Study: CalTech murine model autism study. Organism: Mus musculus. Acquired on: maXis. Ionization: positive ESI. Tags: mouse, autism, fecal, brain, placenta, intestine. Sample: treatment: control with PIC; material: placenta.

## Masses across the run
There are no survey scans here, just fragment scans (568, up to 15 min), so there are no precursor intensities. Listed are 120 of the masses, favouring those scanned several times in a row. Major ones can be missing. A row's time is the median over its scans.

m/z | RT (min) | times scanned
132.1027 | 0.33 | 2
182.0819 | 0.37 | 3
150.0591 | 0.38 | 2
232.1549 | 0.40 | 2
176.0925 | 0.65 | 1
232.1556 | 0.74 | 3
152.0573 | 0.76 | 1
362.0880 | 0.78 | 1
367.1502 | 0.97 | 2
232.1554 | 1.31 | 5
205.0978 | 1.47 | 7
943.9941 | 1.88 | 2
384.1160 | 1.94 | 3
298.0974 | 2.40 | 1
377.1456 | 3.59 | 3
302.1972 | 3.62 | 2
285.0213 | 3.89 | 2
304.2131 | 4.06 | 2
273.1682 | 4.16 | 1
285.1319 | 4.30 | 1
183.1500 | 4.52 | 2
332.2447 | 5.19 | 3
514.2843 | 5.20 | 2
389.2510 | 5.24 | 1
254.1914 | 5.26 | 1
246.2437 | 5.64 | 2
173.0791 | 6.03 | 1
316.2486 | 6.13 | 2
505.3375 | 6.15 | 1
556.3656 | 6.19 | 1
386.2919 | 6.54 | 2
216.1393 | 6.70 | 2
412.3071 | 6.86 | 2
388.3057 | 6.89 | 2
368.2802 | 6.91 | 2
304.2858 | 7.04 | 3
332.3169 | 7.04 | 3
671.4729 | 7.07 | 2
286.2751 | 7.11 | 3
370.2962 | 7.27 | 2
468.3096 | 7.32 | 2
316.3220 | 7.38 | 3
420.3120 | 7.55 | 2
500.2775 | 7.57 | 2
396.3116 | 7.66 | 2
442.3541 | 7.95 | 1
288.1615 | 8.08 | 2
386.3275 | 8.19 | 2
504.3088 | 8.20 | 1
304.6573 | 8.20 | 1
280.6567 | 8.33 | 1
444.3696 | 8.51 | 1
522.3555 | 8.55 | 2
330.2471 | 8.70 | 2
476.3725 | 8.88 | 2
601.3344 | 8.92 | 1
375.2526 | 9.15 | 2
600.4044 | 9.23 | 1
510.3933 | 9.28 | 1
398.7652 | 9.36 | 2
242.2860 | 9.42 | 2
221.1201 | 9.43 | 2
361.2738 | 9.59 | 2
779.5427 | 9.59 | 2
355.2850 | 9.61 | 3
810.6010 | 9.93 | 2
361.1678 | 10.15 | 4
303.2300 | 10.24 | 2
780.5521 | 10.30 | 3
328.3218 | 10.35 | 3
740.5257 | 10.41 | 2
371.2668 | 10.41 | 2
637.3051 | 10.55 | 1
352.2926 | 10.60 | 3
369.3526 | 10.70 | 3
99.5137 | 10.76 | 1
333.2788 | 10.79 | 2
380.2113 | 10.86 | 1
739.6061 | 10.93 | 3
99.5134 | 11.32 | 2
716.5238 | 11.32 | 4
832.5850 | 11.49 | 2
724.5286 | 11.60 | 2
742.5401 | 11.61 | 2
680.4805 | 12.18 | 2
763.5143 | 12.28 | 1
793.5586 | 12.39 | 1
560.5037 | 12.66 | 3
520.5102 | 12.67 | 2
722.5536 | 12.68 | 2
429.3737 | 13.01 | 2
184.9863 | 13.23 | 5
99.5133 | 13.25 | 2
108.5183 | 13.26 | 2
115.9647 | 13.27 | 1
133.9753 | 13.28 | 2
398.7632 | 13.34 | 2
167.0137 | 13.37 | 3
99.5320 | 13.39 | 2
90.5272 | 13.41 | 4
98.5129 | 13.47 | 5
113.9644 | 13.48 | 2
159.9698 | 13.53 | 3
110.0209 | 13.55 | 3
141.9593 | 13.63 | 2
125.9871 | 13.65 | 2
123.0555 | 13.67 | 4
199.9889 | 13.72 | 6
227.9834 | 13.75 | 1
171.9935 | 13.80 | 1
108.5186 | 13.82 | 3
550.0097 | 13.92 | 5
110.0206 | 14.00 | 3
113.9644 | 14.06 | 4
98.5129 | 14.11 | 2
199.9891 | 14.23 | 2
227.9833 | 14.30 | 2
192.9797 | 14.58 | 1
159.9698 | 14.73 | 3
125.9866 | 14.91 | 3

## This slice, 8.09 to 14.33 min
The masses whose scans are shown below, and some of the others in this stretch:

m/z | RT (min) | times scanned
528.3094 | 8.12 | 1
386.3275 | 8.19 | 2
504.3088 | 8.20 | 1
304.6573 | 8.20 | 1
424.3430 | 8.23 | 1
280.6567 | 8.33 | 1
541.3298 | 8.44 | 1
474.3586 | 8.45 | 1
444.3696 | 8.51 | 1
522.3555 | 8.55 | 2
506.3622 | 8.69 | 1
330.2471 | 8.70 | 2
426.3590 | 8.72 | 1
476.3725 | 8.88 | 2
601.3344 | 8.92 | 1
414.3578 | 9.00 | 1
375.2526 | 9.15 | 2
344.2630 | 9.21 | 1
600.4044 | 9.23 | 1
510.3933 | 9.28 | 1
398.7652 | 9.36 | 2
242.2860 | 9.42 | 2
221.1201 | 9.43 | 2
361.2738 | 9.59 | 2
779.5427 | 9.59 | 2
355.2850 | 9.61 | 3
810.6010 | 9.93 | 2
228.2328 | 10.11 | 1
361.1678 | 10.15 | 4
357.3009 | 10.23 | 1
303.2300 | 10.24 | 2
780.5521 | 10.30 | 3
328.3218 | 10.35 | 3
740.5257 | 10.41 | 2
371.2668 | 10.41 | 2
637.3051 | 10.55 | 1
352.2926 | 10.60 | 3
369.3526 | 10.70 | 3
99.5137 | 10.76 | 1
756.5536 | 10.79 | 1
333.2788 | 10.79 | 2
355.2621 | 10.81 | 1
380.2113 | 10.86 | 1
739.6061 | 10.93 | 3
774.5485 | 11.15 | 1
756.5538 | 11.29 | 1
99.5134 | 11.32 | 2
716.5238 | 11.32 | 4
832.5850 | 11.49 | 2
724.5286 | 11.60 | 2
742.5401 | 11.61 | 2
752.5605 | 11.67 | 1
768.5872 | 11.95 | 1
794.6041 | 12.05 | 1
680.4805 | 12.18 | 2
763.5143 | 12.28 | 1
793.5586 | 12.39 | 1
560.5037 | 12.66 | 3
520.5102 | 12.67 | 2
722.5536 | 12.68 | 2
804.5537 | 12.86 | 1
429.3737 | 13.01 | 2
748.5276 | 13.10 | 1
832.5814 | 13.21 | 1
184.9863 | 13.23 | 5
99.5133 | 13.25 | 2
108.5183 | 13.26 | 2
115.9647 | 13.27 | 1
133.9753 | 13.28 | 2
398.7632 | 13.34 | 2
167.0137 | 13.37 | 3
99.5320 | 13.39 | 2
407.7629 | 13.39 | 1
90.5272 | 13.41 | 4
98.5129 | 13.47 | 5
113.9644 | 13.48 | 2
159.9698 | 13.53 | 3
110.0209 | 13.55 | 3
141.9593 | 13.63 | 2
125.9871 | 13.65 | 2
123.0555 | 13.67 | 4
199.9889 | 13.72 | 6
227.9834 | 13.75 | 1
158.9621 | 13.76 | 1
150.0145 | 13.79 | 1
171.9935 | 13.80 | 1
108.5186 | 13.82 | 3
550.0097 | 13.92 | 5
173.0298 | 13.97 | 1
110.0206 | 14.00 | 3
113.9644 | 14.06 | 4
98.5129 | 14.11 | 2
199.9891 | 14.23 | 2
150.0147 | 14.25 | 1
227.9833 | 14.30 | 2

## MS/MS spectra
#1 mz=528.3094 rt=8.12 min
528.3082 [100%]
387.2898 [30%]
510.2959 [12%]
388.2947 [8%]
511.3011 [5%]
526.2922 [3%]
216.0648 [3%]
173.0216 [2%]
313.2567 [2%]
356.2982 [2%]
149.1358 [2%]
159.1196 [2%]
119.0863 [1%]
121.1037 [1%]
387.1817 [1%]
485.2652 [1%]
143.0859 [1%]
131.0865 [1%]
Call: Fragments are those of a lysophosphatidylethanolamine. Mass fits LPE 22:5, C27H46NO7P, as [M+H]+.
Peaks: 119.0863 C9H11+; 131.0865 C10H11+; 143.0859 C11H11+; 173.0216 C3H10O6P+; 216.0648 C5H15NO6P+; 387.2898 C25H39O3+ (C2H8NO4P lost); 485.2652 C25H42O7P+ (C2H5N lost); 528.3082 C27H47NO7P+ precursor

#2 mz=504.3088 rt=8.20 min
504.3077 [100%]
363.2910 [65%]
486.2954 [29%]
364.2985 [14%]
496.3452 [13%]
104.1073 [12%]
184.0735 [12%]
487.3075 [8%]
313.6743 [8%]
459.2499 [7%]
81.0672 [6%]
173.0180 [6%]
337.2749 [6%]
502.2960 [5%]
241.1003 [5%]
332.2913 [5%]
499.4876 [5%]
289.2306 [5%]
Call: The ion is C25H47NO7P+. Confidence 0.99. Likely class: Glycerophospholipids.
Peaks: 104.1073 C5H14NO+; 184.0735 C5H15NO4P+; 241.1003 C12H18O3P+; 337.2749 C21H37O3+ (C4H10NO4P lost); 363.2910 C23H39O3+ (C2H8NO4P lost); 364.2985 C19H43NO3P+ (C6H4O4 lost); 459.2499 C23H40O7P+ (C2H7N lost); 487.3075 C25H46NO6P+•; 504.3077 C25H47NO7P+ precursor

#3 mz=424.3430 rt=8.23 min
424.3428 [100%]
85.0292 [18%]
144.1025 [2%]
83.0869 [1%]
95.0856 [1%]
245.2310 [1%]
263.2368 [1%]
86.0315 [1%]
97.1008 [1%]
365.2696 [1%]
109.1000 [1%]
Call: The ion is C25H46NO4+. Confidence 1.00. Likely class: Fatty Acyls.
Peaks: 85.0292 C4H5O2+; 95.0856 C7H11+; 144.1025 C7H14NO2+; 424.3428 C25H46NO4+ precursor

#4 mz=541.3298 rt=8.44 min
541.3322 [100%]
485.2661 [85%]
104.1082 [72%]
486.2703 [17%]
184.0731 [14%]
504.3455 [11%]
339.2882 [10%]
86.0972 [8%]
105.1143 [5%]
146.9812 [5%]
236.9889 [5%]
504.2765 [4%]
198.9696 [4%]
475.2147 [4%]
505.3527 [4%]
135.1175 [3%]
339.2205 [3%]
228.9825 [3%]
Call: Losses from the precursor: C4H8 to 485.2661. Low-mass fragments fit 86.0972 C5H12N+. No confident formula. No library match.

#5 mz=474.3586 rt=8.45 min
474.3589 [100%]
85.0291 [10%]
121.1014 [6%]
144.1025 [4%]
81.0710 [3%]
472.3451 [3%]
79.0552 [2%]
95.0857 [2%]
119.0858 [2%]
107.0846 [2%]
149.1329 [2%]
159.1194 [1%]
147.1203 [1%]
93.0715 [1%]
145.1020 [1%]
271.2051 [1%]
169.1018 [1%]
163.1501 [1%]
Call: The ion is C29H48NO4+. Confidence 0.96.
Peaks: 79.0552 C6H7+; 81.0710 C6H9+; 85.0291 C4H5O2+; 95.0857 C7H11+; 119.0858 C9H11+; 121.1014 C9H13+; 144.1025 C7H14NO2+; 145.1020 C11H13+; 149.1329 C11H17+; 169.1018 C13H13+; 271.2051 C19H27O+; 474.3589 C29H48NO4+ precursor

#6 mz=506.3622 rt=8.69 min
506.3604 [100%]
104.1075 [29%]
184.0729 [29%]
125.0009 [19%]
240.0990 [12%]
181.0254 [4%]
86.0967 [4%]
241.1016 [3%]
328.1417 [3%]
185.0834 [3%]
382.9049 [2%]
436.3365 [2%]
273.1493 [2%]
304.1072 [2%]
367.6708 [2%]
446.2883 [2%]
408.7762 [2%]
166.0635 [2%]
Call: Likely the lipid LPC O-18:2 (C26H52NO6P, [M+H]+). Confidence 0.89.
Peaks: 86.0967 C5H12N+; 104.1075 C5H14NO+; 125.0009 C2H6O4P+; 166.0635 C5H13NO3P+; 184.0729 C5H15NO4P+; 273.1493 C17H21O3+; 506.3604 C26H53NO6P+ precursor

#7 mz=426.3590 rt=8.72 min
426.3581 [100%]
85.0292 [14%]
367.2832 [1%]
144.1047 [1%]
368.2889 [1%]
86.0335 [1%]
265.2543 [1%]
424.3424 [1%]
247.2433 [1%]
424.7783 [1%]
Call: The ion is C25H48NO4+. Confidence 1.00. Likely class: Fatty Acyls.
Peaks: 85.0292 C4H5O2+; 247.2433 C18H31+ (C7H17NO4 lost); 265.2543 C18H33O+ (C7H15NO3 lost); 426.3581 C25H48NO4+ precursor

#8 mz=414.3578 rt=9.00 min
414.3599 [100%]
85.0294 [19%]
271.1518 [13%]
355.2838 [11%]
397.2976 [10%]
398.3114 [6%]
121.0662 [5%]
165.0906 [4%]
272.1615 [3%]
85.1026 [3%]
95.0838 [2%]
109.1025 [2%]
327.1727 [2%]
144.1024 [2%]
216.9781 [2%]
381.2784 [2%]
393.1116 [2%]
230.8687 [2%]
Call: [M+H]+ of CAR 17:0, C24H47NO4 (rule-based lipid annotation).
Peaks: 85.0294 C4H5O2+; 109.1025 C8H13+; 144.1024 C7H14NO2+; 165.0906 C10H13O2+; 355.2838 C21H39O4+ (C3H9N lost); 414.3599 C24H48NO4+ precursor

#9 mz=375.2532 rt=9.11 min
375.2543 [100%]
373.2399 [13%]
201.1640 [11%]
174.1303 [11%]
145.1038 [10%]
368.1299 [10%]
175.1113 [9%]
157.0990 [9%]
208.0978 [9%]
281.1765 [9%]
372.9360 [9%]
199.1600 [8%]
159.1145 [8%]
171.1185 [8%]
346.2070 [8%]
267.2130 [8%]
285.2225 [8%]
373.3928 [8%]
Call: The ion is C23H35O4+.

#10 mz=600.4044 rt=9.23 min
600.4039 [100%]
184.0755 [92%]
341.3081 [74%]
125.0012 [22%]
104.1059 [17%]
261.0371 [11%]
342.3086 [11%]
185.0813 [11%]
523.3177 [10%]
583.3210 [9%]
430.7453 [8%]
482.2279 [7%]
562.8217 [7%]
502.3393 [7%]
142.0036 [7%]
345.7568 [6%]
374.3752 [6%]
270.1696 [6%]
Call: Ion C32H59NO7P+, likely [M+H]+ of C32H58NO7P; structure open. Confidence 0.77. Likely class: Glycerophospholipids.
Peaks: 184.0755 C12H10NO+; 270.1696 C14H24NO4+; 341.3081 C24H39N+•; 523.3177 C29H48O6P+; 600.4039 C32H59NO7P+ precursor

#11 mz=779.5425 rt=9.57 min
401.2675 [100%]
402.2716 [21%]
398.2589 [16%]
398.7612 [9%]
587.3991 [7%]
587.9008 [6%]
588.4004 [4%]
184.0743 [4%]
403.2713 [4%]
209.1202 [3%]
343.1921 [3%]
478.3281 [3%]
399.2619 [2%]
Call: Tentative composition C46H76NaO8+. This scan alone may not settle the call. Confidence 0.76.
Peaks: 401.2675 C23H38NaO4+

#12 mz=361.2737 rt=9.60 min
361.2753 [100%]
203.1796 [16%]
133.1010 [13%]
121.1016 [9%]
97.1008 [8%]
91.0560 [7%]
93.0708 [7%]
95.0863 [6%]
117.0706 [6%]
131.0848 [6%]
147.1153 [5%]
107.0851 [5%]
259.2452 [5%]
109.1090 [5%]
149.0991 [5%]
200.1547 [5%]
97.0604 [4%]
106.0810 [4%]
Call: The ion is C23H37O3+.

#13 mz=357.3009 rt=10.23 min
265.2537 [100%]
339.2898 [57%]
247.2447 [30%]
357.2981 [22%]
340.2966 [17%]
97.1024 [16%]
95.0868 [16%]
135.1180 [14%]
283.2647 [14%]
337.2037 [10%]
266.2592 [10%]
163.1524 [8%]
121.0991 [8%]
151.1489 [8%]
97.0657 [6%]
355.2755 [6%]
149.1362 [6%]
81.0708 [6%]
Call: The ion is C21H41O4+. This scan alone may not settle the call. Confidence 0.96.
Peaks: 81.0708 C6H9+; 97.0657 C6H9O+; 97.1024 C7H13+; 135.1180 C10H15+; 151.1489 C11H19+; 265.2537 C18H33O+ (C3H8O3 lost); 283.2647 C18H35O2+ (C3H6O2 lost); 339.2898 C21H39O3+ (H2O lost); 357.2981 C21H41O4+ precursor

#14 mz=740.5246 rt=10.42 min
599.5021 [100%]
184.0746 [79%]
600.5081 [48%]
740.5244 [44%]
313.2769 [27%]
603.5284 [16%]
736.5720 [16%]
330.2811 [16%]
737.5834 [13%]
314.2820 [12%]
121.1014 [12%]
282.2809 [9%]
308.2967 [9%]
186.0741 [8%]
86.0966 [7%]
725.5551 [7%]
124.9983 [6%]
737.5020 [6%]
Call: The ion is C41H75NO8P+. Confidence 1.00.
Peaks: 86.0966 C5H12N+; 121.1014 C9H13+; 184.0746 C5H15NO4P+; 282.2809 C18H36NO+; 308.2967 C20H38NO+; 313.2769 C22H35N+•; 330.2811 C22H36NO+; 599.5021 C39H67O4+ (C2H8NO4P lost); 740.5244 C41H75NO8P+ precursor

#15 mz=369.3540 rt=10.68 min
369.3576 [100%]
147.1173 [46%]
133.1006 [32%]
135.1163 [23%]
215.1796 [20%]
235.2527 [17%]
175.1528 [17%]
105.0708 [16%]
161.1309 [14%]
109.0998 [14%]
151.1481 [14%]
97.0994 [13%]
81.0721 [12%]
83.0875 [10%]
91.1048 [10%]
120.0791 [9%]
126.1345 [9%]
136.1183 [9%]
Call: Low-mass fragments fit 151.1481 C11H19+, 147.1173 C11H15+, 105.0708 C8H9+. No confident formula. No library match.

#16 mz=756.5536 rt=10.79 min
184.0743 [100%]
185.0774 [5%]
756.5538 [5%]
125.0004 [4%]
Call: Ion C42H79NO8P+, likely [M+H]+ of C42H78NO8P; structure open. Confidence 0.98. Likely class: Glycerophospholipids.
Peaks: 184.0743 C5H15NO4P+; 756.5538 C42H79NO8P+ precursor

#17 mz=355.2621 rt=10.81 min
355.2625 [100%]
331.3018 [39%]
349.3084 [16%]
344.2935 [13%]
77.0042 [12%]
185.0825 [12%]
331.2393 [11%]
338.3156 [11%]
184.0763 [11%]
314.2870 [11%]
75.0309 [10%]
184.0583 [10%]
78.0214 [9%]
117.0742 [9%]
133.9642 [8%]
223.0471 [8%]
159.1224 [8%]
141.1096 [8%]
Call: The ion is C22H36NaO2+. This ion alone may not settle the call. Some main peaks are unassigned, so the spectrum may be mixed.

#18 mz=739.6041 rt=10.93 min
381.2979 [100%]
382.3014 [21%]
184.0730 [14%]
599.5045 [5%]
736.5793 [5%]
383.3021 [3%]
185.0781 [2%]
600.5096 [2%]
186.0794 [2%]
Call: The ion is C42H84NaO8+. Confidence 0.96.
Peaks: 381.2979 C21H42NaO4+

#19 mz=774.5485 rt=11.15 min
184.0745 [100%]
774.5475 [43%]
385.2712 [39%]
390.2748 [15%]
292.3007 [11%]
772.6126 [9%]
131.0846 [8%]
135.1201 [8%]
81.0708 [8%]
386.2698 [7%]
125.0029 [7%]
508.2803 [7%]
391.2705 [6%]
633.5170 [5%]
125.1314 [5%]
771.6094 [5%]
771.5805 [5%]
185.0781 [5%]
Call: The ion is C45H77NO7P+. This scan alone may not settle the call. Confidence 0.94.
Peaks: 81.0708 C6H9+; 184.0745 C5H15NO4P+; 292.3007 C20H38N+; 385.2712 C18H42O6P+; 386.2698 C24H36NO3+; 774.5475 C45H77NO7P+ precursor

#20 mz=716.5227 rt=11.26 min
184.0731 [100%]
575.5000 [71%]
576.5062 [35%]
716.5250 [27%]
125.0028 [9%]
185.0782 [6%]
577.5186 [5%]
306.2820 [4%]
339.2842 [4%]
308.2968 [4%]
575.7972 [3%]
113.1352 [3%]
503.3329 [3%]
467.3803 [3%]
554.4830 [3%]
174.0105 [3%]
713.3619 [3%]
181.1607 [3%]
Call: The ion is C39H75NO8P+. Confidence 0.97. Likely class: Glycerophospholipids. This scan alone may not settle the call.
Peaks: 184.0731 C5H15NO4P+; 577.5186 C37H69O4+ (C2H6NO4P lost); 716.5250 C39H75NO8P+ precursor

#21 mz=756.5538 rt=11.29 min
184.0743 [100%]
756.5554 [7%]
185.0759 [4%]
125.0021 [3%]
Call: Ion C42H79NO8P+, likely [M+H]+ of C42H78NO8P; structure open. Confidence 0.98. Likely class: Glycerophospholipids.
Peaks: 184.0743 C5H15NO4P+; 756.5554 C42H79NO8P+ precursor

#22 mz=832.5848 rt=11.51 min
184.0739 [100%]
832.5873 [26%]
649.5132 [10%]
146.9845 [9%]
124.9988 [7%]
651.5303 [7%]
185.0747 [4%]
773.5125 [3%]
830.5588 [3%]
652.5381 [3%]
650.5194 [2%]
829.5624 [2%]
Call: Ion C48H83NO8P+, likely [M+H]+ of C48H82NO8P; structure open. Confidence 0.94. Likely class: Glycerophospholipids.
Peaks: 146.9845 C4H4O4P+; 184.0739 C5H15NO4P+; 832.5873 C48H83NO8P+ precursor

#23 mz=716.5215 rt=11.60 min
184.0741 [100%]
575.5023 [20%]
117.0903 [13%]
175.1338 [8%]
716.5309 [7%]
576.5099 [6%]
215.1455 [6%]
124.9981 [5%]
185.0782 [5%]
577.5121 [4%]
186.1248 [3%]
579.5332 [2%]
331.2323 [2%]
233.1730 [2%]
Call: The ion is C39H75NO8P+. Confidence 1.00.
Peaks: 175.1338 C9H19O3+; 184.0741 C5H15NO4P+; 575.5023 C37H67O4+ (C2H8NO4P lost); 716.5309 C39H75NO8P+ precursor

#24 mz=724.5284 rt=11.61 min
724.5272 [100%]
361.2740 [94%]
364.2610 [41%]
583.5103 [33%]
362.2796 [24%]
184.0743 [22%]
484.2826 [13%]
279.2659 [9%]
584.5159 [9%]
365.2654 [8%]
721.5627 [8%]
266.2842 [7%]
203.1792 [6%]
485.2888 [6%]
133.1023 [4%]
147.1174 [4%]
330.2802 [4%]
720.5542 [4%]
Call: The ion is C41H75NO7P+. Confidence 1.00. Likely class: Glycerophospholipids.
Peaks: 133.1023 C10H13+; 147.1174 C11H15+; 184.0743 C5H15NO4P+; 203.1792 C15H23+; 266.2842 C18H36N+; 361.2740 C23H37O3+; 364.2610 C18H39NO4P+; 484.2826 C25H43NO6P+; 583.5103 C39H67O3+ (C2H8NO4P lost); 724.5272 C41H75NO7P+ precursor

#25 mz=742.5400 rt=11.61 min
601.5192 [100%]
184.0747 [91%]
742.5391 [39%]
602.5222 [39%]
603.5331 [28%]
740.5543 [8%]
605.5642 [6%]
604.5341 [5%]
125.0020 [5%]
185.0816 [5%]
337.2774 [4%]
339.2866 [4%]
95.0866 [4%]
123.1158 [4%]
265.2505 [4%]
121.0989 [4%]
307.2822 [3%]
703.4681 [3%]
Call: The ion is C41H77NO8P+. Confidence 0.99.
Peaks: 95.0866 C7H11+; 184.0747 C5H15NO4P+; 185.0816 C9H13O4+; 601.5192 C39H69O4+ (C2H8NO4P lost); 742.5391 C41H77NO8P+ precursor

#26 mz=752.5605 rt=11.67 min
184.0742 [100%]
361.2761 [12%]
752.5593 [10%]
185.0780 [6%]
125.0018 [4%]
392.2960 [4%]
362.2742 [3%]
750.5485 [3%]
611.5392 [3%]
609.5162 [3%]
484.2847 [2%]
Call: The ion is C43H79NO7P+. Confidence 0.95. Likely class: Glycerophospholipids.
Peaks: 184.0742 C5H15NO4P+; 361.2761 C23H37O3+; 752.5593 C43H79NO7P+ precursor

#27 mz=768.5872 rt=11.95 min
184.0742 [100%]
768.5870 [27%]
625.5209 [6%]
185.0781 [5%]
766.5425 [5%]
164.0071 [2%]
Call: ether phosphatidylcholine; PC O-36:4; C44H82NO7P; [M+H]+.
Peaks: 184.0742 C5H15NO4P+; 768.5870 C44H83NO7P+ precursor

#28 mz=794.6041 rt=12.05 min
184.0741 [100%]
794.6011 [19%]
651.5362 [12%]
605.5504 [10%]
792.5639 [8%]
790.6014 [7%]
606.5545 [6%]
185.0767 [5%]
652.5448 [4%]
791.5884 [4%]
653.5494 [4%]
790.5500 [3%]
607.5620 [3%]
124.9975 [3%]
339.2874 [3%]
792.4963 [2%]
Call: ether phosphatidylcholine; PC O-38:5; C46H84NO7P; [M+H]+.
Peaks: 184.0741 C5H15NO4P+; 605.5504 C39H73O4+ (C7H12NO3P lost); 794.6011 C46H85NO7P+ precursor

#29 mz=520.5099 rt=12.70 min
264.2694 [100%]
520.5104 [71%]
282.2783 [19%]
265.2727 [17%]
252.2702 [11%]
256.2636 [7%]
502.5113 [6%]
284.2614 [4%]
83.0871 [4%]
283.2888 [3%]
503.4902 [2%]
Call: Level 3: Cer 18:1;O2/16:0 | C34H67NO3 | [M+H-H2O]+. Double-bond positions are not determined.
Peaks: 252.2702 C17H34N+; 256.2636 C16H34NO+; 264.2694 C18H34N+; 520.5104 C34H66NO2+ precursor

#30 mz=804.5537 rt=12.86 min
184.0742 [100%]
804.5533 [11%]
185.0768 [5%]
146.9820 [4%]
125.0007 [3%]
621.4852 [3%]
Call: Lipid PC 38:7 (C46H78NO8P, [M+H]+); chains and positions are not fixed. Confidence 0.94.
Peaks: 184.0742 C5H15NO4P+; 804.5533 C46H79NO8P+ precursor

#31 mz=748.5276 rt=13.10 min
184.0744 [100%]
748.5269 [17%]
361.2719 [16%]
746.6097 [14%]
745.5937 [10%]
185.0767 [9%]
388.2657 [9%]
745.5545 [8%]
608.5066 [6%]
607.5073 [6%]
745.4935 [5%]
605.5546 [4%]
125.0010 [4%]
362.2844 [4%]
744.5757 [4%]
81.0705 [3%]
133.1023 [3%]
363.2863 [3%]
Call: Tentative composition C43H75NO7P+. Confidence 0.86.
Peaks: 125.0010 C2H6O4P+; 184.0744 C5H15NO4P+; 388.2657 C27H34NO+; 608.5066 C40H66NO3+ (C3H9O4P lost); 748.5269 C43H75NO7P+ precursor

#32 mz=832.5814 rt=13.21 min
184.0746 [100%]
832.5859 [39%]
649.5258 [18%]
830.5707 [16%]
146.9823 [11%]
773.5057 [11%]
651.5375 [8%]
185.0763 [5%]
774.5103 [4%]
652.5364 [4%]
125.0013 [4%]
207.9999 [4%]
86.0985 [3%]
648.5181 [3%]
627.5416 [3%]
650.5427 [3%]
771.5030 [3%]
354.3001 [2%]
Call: Tentative composition C46H84NNaO8P+. Confidence 0.61. Likely class: Glycerophospholipids.
Peaks: 146.9823 C2H5NaO4P+; 651.5375 C43H71O4+; 832.5859 C46H84NNaO8P+ precursor

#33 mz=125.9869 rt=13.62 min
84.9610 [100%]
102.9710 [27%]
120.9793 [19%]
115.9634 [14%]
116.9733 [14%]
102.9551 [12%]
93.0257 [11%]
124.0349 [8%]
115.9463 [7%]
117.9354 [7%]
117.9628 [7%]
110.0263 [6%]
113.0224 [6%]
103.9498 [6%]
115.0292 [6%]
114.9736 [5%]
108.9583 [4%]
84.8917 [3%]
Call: Reads as inorganic or metal-containing ion. Confidence 0.80.

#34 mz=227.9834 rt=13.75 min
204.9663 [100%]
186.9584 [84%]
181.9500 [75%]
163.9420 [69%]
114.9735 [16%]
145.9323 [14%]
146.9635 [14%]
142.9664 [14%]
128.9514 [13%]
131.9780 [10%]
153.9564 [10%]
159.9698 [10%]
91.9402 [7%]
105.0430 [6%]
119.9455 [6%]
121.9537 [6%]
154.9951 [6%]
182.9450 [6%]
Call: Reads as inorganic or metal-containing ion. Confidence 0.80.

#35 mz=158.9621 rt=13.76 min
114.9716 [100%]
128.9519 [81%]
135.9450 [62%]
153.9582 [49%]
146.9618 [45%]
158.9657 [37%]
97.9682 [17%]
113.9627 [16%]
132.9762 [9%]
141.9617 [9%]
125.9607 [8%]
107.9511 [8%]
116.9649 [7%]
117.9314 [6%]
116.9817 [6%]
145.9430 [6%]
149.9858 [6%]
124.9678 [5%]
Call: Reads as salt cluster ion. Confidence 0.80.

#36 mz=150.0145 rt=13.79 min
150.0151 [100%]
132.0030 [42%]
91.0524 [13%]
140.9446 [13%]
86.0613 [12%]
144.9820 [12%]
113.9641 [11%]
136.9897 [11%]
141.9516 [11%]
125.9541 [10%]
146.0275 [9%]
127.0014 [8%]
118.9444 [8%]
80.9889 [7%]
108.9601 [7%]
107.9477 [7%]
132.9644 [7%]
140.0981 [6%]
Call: Losses from the precursor: H2O to 132.0030. No confident formula. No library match.

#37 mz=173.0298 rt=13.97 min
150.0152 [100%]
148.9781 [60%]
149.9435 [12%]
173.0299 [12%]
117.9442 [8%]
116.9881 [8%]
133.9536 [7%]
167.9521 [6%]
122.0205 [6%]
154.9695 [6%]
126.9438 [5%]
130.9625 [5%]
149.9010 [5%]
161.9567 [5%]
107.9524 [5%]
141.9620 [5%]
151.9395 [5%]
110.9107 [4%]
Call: Reads as inorganic or metal-containing ion. Confidence 0.65.

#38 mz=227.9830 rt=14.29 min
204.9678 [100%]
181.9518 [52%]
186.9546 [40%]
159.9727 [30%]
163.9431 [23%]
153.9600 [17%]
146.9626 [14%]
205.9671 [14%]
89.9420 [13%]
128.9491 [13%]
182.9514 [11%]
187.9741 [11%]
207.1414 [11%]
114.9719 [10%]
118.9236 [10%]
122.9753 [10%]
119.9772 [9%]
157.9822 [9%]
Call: Reads as inorganic or metal-containing ion. Confidence 0.65.

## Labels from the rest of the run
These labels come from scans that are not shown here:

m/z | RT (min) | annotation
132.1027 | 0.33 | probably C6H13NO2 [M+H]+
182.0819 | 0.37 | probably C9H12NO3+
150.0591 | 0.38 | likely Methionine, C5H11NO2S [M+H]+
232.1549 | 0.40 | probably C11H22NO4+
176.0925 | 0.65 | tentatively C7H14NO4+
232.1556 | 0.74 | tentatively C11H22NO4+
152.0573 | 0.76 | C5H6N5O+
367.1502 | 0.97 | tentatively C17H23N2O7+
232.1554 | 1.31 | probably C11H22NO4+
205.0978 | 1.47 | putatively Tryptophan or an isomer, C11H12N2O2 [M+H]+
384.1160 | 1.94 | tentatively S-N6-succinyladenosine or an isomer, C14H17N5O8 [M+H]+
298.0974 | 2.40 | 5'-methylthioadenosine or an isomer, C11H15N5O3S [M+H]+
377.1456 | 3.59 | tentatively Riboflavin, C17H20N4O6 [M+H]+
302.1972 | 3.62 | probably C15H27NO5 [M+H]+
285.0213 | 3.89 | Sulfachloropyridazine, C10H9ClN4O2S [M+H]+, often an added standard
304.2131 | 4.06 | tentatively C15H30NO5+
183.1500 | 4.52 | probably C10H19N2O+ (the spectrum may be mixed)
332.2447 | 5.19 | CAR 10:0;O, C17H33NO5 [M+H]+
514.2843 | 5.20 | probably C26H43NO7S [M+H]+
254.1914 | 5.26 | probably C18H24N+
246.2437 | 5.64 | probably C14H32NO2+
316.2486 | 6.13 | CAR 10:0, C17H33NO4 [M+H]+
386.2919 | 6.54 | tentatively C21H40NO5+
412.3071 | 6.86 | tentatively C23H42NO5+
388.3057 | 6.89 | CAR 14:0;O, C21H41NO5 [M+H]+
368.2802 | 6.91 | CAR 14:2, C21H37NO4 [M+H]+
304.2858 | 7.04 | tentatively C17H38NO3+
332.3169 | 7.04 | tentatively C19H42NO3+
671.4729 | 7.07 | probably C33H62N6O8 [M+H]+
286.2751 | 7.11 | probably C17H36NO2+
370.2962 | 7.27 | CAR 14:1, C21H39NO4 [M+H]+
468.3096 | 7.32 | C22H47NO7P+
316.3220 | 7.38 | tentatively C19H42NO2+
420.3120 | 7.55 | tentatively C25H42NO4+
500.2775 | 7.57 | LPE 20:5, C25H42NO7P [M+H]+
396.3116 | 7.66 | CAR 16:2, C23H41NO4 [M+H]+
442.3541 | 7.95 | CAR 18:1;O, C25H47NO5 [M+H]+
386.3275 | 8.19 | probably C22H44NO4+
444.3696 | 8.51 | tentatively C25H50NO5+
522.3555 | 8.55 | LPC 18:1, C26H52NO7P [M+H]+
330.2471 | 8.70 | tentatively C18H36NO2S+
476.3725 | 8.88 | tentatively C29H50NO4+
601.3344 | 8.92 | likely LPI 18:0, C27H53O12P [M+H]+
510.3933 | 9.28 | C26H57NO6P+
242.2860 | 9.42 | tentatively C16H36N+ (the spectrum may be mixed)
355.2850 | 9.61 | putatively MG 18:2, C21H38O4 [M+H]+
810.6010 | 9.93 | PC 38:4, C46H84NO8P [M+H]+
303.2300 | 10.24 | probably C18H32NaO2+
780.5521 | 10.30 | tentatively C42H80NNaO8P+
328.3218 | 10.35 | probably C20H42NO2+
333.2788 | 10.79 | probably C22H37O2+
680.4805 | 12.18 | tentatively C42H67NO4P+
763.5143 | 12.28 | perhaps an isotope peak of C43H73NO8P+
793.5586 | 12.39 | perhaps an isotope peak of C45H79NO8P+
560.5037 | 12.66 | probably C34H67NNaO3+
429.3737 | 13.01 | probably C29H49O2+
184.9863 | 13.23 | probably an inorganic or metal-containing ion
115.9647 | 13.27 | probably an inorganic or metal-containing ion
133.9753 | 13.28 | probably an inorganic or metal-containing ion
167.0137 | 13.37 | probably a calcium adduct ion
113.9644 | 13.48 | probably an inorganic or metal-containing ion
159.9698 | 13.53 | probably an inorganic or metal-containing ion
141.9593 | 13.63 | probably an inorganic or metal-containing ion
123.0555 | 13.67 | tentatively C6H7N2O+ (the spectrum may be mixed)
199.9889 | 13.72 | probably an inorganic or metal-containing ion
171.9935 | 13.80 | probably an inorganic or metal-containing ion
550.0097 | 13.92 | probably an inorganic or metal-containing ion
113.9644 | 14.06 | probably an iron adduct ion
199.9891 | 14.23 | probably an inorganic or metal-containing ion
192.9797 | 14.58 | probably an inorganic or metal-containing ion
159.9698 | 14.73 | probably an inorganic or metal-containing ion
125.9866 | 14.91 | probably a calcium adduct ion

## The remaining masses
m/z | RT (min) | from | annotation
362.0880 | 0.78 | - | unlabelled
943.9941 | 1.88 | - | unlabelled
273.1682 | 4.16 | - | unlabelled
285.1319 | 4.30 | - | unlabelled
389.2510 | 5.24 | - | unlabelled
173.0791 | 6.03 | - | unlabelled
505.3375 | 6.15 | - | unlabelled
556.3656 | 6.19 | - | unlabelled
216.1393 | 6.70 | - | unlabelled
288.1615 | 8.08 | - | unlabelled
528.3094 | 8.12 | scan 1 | LPE 22:5, C27H46NO7P [M+H]+
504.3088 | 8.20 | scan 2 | C25H47NO7P+
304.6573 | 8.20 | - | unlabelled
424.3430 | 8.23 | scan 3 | C25H46NO4+
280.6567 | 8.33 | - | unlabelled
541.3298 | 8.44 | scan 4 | unlabelled
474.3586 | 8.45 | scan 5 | C29H48NO4+
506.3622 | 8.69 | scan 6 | likely LPC O-18:2, C26H52NO6P [M+H]+
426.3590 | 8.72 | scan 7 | C25H48NO4+
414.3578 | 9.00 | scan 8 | CAR 17:0, C24H47NO4 [M+H]+
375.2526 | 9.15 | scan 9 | probably C23H35O4+
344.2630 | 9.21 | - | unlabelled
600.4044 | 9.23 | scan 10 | probably C32H58NO7P [M+H]+
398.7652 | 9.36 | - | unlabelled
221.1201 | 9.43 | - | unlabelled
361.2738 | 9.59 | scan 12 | probably C23H37O3+
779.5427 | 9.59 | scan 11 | tentatively C46H76NaO8+
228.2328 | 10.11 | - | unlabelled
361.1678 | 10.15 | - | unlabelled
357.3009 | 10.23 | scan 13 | probably C21H41O4+
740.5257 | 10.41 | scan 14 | C41H75NO8P+
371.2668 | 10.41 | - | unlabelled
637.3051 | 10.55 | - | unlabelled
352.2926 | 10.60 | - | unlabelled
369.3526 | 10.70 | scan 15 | unlabelled
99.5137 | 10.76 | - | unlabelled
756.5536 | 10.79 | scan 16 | probably C42H78NO8P [M+H]+
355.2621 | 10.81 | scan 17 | probably C22H36NaO2+ (the spectrum may be mixed)
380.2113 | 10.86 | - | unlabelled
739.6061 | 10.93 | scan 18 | C42H84NaO8+
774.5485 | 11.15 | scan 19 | probably C45H77NO7P+
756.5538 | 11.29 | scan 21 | probably C42H78NO8P [M+H]+
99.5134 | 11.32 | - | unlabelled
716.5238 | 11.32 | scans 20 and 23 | probably C39H75NO8P+
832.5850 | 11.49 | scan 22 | probably C48H82NO8P [M+H]+
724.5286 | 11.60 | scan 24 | C41H75NO7P+
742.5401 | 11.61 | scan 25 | C41H77NO8P+
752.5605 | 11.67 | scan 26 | C43H79NO7P+
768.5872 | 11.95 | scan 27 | PC O-36:4, C44H82NO7P [M+H]+
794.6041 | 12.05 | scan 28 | PC O-38:5, C46H84NO7P [M+H]+
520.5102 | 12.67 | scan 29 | Cer 18:1;O2/16:0, C34H67NO3 [M+H-H2O]+
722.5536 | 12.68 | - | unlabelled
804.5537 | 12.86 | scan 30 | PC 38:7, C46H78NO8P [M+H]+
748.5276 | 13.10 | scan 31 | tentatively C43H75NO7P+
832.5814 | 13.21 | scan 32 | tentatively C46H84NNaO8P+
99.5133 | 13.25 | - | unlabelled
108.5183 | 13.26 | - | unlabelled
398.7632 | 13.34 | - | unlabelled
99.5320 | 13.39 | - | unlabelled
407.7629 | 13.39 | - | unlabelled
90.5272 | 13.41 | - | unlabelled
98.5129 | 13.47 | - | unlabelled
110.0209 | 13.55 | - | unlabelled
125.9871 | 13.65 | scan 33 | probably an inorganic or metal-containing ion
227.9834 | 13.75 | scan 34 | probably an inorganic or metal-containing ion
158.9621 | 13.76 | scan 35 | probably a salt cluster ion
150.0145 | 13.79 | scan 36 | unlabelled
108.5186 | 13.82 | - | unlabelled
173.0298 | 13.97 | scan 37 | probably an inorganic or metal-containing ion
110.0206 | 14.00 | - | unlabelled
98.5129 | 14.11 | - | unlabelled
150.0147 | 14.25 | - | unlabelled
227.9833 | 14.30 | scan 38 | probably an inorganic or metal-containing ion